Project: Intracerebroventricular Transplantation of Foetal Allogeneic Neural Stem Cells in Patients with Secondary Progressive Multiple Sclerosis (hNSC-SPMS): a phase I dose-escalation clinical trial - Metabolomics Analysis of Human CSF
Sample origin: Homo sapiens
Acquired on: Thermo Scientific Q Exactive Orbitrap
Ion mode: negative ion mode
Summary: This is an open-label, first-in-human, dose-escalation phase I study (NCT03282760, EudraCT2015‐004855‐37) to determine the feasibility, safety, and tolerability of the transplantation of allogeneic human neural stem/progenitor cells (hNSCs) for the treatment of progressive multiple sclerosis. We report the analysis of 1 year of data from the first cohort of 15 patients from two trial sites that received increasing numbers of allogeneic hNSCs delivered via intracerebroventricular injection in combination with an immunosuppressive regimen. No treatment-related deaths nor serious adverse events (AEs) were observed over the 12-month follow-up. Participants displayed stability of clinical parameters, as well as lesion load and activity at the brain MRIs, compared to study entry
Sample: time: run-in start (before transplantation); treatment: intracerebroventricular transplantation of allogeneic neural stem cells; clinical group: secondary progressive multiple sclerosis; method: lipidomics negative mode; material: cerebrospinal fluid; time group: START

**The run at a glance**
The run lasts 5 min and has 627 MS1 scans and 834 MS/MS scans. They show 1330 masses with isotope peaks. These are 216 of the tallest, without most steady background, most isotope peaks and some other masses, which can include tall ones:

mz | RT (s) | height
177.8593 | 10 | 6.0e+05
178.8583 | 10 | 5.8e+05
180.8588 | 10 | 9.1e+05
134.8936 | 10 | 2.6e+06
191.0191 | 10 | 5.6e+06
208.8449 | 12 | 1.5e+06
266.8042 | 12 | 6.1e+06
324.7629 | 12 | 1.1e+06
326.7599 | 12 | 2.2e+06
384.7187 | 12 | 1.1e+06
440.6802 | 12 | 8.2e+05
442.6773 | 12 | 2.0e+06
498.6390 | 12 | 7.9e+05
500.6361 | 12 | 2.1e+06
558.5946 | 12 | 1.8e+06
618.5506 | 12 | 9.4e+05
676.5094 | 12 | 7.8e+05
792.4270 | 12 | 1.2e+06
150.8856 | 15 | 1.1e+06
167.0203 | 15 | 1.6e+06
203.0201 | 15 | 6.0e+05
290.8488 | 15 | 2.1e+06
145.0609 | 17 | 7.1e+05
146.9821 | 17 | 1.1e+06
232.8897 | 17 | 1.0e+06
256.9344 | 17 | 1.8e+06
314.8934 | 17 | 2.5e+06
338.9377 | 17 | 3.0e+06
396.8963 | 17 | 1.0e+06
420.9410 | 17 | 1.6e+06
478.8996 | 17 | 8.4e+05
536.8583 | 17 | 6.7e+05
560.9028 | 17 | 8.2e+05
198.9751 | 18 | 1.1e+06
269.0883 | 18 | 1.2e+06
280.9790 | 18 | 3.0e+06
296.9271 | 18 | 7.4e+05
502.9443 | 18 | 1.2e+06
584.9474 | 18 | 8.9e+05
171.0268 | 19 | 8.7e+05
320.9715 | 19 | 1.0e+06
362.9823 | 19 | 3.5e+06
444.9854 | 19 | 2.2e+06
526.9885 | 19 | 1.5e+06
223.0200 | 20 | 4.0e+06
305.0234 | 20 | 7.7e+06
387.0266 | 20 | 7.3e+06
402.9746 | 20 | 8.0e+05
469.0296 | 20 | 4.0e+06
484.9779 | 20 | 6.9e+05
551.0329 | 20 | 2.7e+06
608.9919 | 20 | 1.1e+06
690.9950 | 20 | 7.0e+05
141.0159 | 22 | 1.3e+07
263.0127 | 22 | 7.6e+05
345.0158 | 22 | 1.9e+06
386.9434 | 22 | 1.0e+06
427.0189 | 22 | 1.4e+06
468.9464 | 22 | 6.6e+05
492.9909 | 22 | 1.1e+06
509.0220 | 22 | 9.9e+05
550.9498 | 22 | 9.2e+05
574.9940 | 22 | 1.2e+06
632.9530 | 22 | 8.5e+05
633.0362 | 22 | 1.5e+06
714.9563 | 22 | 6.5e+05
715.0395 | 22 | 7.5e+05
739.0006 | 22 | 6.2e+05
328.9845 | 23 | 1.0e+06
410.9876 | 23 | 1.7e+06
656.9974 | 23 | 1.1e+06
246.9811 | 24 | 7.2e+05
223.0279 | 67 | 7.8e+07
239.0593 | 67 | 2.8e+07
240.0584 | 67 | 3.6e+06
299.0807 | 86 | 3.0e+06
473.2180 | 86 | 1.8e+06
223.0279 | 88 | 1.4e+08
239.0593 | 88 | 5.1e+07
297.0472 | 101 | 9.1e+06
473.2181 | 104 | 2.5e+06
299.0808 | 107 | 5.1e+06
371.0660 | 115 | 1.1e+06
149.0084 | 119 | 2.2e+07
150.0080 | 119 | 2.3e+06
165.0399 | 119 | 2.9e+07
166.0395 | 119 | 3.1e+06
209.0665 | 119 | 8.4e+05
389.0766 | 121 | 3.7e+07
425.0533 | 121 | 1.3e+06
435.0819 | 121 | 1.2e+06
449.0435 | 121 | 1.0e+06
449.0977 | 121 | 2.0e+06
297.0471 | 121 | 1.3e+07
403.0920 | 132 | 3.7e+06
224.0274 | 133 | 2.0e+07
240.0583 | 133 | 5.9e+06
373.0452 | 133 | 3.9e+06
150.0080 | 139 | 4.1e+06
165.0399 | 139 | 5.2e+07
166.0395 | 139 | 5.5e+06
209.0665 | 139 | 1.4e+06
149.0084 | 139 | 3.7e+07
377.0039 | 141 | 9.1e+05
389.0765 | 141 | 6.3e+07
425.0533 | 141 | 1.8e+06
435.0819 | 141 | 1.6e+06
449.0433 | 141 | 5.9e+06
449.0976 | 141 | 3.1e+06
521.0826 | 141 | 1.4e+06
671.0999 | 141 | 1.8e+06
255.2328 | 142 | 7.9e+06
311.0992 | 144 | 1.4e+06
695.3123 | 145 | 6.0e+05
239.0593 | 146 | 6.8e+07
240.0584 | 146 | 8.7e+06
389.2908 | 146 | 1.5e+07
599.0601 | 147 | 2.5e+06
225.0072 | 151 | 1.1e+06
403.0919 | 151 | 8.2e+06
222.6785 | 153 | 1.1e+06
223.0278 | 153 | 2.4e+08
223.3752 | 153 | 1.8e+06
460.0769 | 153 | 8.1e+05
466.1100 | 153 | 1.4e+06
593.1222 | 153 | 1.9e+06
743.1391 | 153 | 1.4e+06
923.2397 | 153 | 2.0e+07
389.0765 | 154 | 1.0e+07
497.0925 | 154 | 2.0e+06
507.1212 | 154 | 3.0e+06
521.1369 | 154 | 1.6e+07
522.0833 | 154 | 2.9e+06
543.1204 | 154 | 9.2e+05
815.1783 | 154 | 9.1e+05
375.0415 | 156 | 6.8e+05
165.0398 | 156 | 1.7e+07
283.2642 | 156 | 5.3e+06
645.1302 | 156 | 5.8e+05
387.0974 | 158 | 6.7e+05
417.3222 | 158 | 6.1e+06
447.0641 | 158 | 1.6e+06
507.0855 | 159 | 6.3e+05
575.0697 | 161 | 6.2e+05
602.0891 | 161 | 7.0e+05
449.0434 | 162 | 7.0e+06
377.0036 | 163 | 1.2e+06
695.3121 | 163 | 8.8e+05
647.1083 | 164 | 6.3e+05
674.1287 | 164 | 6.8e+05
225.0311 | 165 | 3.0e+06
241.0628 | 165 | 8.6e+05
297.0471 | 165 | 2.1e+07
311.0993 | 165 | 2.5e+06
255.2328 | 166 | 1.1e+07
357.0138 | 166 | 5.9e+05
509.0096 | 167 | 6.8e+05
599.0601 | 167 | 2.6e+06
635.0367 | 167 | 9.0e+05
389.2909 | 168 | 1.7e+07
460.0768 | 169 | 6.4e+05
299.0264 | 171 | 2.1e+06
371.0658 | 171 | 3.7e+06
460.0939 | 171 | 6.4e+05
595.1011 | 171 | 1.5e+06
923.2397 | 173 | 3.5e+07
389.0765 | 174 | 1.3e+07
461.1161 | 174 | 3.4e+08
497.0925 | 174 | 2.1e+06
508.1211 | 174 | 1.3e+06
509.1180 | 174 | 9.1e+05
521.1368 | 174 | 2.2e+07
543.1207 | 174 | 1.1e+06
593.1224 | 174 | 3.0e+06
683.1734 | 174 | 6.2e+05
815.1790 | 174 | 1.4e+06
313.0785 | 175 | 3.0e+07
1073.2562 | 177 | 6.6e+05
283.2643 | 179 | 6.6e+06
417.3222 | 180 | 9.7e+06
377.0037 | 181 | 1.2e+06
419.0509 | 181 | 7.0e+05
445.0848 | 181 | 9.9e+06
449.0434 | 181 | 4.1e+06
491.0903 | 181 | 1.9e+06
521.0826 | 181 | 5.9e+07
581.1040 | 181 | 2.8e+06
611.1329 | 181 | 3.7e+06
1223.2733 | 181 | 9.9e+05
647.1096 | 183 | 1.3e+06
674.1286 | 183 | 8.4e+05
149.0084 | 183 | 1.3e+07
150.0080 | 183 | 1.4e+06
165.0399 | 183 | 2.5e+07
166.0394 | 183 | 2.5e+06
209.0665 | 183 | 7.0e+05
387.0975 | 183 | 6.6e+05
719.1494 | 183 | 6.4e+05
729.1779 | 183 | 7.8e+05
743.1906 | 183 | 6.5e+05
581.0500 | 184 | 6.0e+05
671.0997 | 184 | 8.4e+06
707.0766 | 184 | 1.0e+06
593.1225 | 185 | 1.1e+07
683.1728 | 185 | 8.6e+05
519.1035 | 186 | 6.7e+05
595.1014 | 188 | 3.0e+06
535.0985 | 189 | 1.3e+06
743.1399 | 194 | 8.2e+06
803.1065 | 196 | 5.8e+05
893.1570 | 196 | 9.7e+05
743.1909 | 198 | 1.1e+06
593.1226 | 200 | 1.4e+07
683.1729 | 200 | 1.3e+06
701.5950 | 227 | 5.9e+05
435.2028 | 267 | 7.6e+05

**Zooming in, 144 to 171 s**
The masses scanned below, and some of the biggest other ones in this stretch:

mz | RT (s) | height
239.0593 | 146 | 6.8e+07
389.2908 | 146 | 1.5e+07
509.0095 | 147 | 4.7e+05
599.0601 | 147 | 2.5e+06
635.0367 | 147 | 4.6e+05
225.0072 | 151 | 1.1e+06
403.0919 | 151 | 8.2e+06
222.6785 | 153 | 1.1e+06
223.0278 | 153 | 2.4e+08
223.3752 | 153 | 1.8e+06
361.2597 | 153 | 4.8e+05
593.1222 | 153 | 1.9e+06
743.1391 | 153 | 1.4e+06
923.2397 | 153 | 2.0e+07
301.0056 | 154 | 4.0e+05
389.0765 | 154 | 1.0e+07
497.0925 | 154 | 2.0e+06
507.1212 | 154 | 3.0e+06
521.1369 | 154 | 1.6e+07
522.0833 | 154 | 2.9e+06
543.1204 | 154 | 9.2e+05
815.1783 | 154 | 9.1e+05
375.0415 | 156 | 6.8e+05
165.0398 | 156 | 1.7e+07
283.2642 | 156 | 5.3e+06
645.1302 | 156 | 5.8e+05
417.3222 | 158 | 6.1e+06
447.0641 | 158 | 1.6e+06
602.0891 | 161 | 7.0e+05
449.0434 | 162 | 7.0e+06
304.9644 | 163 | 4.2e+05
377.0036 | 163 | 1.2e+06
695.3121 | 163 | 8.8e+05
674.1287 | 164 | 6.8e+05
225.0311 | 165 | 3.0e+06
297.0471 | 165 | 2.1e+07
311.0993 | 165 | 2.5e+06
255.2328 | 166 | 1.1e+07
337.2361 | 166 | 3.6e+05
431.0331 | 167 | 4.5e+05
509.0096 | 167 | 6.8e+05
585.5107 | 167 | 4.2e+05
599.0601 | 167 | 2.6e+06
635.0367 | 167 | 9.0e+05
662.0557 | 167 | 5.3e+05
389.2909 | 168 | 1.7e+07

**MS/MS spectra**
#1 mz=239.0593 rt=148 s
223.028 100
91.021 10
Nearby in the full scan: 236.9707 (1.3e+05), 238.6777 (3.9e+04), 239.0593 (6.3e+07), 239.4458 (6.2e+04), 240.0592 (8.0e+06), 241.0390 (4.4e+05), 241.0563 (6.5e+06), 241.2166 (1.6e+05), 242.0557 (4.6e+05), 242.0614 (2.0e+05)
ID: Candidate ion formulas, none certain: C11H12ClN2O2- 0.82. The first would be C11H13ClN2O2 as [M-H]-. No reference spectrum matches.

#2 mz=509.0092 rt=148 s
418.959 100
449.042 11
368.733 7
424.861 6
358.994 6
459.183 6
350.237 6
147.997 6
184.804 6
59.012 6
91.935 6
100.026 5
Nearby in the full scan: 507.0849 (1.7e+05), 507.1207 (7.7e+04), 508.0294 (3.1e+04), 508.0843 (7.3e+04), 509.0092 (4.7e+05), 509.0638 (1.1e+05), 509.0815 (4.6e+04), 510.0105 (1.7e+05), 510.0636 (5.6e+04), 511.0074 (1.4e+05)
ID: Reads as inorganic or metal-containing ion. This scan alone may not settle the call.

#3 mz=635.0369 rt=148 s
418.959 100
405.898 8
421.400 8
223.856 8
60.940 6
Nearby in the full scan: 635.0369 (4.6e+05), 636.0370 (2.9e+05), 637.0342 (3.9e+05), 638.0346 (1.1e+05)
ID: Reads as inorganic or metal-containing ion.

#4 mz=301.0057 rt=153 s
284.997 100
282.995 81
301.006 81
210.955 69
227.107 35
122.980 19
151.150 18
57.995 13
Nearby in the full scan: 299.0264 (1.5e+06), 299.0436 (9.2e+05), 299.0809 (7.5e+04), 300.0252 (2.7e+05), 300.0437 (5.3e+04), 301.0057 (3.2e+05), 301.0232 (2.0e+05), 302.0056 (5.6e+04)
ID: Losses from the precursor: H2O to 282.995. No confident formula. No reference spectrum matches.

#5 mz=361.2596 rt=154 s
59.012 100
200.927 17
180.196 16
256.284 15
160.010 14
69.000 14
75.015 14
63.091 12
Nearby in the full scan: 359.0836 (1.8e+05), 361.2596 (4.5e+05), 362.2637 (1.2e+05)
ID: Ion formula probably C19H37O6-. This scan alone may not settle the call. Much of the strong signal is not assigned to this ion.

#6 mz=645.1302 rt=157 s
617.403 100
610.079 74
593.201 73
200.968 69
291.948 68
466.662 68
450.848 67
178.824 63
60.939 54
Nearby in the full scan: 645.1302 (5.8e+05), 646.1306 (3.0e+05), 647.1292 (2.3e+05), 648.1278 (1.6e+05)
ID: Reads as inorganic or metal-containing ion.

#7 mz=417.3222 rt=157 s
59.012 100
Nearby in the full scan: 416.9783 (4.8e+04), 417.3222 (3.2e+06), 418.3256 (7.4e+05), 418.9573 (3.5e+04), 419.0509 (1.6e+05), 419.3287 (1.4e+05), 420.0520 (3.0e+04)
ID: Ion formula probably C23H45O6-.

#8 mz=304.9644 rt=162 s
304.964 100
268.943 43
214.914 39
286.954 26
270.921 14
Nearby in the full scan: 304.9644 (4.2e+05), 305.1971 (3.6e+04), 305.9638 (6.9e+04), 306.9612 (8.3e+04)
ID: Reads as inorganic or metal-containing ion.

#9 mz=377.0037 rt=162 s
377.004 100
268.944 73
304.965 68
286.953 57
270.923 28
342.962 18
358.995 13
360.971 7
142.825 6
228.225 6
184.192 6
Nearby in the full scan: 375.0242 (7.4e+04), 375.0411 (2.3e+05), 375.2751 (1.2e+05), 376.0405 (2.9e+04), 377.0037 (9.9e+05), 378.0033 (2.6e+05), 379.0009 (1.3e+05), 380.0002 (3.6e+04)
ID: Reads as inorganic or metal-containing ion.

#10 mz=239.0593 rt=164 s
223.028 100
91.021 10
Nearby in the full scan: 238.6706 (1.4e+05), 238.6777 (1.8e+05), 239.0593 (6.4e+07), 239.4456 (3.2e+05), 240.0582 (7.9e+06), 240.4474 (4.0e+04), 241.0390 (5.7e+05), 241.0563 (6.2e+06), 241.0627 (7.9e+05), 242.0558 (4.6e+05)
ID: Candidate ion formulas, none certain: C11H12ClN2O2- 0.65. The first would be C11H13ClN2O2 as [M-H]-. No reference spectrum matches.

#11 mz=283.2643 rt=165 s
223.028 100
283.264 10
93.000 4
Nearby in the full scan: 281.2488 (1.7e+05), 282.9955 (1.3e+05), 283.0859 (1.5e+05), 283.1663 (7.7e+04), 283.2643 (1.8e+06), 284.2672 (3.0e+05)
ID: Ion formula probably C18H35O2-. Much of the strong signal is not assigned to this ion.

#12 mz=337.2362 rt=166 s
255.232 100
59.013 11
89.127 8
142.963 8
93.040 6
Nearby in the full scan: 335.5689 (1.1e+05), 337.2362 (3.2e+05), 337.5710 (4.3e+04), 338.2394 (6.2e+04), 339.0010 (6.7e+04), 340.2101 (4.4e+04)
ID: Ion formula probably C18H34NaO4-. This ion alone may not settle the call.

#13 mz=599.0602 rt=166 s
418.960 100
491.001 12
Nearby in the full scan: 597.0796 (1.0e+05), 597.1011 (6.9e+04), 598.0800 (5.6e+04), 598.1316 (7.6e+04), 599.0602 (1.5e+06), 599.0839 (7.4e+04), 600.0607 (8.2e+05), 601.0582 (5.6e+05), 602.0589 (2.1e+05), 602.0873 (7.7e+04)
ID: Reads as inorganic or metal-containing ion.

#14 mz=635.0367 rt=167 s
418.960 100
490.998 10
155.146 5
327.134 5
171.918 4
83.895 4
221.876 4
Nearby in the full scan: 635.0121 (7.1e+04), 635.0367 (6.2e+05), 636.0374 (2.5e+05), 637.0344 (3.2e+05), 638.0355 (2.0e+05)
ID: Reads as inorganic or metal-containing ion.

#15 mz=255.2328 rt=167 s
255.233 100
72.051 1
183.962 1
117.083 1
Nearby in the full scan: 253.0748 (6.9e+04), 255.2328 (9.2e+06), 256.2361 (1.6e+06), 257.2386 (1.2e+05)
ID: Ion formula probably C16H31O2-. Possibly formed in the source.

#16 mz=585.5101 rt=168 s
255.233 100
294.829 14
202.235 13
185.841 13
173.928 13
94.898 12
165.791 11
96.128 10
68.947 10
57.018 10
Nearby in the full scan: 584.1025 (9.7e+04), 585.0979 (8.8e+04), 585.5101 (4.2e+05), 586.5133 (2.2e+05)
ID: Ion formula probably C35H69O6-.

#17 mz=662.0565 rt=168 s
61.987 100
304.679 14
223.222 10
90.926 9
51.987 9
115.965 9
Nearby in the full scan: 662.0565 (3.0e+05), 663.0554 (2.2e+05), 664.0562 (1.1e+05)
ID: Reads as inorganic or metal-containing ion.

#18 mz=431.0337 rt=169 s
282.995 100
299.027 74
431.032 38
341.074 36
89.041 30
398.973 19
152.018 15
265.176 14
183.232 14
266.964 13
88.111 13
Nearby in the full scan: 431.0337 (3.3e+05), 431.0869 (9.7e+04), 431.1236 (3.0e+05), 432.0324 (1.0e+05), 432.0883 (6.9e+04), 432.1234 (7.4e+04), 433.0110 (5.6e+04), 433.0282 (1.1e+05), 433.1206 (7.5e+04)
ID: Candidate ion formulas, none certain: C14H15N4O8S2- 0.26. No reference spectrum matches. The spectrum may be mixed.

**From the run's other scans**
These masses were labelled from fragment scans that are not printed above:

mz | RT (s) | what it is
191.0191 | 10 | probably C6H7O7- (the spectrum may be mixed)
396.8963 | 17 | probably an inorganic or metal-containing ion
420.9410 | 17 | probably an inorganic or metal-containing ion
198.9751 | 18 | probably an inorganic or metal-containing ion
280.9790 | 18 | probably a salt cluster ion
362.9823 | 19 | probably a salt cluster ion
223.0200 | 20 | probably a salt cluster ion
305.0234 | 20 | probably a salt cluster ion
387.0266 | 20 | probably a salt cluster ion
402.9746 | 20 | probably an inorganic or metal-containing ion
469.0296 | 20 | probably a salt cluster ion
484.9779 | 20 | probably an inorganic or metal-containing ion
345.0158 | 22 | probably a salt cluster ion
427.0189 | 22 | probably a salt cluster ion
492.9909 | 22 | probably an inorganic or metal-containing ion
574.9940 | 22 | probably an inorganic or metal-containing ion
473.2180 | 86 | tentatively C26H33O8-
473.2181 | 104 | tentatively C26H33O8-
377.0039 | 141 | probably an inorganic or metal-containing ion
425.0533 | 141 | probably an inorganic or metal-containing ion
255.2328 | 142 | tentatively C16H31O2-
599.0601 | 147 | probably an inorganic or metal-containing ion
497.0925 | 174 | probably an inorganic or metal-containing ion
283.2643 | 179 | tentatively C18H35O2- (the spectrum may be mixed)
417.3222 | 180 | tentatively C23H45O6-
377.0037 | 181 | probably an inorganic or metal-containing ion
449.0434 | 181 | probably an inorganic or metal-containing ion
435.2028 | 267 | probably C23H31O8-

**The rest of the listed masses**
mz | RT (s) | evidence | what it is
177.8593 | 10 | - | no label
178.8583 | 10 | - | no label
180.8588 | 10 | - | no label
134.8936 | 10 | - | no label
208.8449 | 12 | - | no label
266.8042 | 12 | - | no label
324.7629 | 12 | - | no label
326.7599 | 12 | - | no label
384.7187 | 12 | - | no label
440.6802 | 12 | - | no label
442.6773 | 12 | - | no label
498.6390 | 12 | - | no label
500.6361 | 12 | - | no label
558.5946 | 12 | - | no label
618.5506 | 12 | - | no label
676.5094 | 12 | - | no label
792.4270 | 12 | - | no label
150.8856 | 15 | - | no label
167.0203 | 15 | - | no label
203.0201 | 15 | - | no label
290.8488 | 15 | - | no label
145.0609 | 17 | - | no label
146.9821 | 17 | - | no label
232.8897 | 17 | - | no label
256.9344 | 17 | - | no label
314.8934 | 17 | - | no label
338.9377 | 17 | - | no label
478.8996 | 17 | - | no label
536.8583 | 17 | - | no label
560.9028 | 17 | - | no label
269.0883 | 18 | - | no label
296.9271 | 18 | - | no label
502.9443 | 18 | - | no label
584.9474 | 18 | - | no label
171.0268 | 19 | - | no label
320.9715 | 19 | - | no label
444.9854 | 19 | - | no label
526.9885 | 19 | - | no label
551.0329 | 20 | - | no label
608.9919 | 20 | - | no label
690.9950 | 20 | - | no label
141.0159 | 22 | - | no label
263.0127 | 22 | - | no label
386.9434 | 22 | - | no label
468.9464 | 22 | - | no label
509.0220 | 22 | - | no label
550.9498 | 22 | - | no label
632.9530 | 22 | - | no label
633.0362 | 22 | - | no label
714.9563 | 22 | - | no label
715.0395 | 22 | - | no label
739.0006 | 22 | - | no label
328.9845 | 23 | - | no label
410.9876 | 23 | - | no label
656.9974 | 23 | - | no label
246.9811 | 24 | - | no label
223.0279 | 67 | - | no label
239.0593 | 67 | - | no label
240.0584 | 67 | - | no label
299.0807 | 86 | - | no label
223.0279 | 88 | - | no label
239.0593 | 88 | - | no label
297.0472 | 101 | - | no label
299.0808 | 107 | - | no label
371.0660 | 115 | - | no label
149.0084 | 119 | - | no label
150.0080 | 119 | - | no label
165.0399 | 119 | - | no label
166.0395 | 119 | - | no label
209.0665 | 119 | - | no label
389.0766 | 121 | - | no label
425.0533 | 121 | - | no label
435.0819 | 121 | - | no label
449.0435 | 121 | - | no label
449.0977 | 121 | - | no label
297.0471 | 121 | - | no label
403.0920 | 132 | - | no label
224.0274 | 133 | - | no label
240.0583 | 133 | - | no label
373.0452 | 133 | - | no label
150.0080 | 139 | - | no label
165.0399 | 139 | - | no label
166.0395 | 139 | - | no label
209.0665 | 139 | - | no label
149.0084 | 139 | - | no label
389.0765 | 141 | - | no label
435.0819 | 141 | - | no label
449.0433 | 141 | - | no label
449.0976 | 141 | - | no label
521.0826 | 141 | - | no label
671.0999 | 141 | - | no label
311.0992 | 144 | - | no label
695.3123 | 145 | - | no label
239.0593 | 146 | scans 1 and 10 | no label
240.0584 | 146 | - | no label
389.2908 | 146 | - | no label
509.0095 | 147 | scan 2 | probably an inorganic or metal-containing ion
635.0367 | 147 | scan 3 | probably an inorganic or metal-containing ion
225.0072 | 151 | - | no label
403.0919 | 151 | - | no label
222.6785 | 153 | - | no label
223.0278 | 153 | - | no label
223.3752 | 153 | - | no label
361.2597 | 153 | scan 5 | tentatively C19H37O6- (the spectrum may be mixed)
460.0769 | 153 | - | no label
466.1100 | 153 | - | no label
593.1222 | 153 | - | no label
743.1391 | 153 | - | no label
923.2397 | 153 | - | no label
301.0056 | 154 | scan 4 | no label
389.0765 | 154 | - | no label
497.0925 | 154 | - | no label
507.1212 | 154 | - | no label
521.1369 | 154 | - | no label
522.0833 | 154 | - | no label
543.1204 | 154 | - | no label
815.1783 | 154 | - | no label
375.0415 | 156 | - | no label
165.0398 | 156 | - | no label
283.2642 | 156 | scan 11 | tentatively C18H35O2- (the spectrum may be mixed)
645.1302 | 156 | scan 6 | probably an inorganic or metal-containing ion
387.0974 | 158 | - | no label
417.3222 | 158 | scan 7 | tentatively C23H45O6-
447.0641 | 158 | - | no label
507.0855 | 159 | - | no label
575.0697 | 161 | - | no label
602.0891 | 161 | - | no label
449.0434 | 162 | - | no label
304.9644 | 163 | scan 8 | probably an inorganic or metal-containing ion
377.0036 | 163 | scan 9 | probably an inorganic or metal-containing ion
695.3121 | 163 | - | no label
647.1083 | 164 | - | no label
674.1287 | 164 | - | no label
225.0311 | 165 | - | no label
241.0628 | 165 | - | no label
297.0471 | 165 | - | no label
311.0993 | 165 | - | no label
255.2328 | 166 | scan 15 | tentatively C16H31O2-
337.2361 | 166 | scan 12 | tentatively C18H34NaO4-
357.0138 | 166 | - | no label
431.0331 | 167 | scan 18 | no label
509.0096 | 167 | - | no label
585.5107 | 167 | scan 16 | tentatively C35H69O6-
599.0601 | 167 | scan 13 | probably an inorganic or metal-containing ion
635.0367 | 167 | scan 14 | probably an inorganic or metal-containing ion
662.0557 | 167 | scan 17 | probably an inorganic or metal-containing ion
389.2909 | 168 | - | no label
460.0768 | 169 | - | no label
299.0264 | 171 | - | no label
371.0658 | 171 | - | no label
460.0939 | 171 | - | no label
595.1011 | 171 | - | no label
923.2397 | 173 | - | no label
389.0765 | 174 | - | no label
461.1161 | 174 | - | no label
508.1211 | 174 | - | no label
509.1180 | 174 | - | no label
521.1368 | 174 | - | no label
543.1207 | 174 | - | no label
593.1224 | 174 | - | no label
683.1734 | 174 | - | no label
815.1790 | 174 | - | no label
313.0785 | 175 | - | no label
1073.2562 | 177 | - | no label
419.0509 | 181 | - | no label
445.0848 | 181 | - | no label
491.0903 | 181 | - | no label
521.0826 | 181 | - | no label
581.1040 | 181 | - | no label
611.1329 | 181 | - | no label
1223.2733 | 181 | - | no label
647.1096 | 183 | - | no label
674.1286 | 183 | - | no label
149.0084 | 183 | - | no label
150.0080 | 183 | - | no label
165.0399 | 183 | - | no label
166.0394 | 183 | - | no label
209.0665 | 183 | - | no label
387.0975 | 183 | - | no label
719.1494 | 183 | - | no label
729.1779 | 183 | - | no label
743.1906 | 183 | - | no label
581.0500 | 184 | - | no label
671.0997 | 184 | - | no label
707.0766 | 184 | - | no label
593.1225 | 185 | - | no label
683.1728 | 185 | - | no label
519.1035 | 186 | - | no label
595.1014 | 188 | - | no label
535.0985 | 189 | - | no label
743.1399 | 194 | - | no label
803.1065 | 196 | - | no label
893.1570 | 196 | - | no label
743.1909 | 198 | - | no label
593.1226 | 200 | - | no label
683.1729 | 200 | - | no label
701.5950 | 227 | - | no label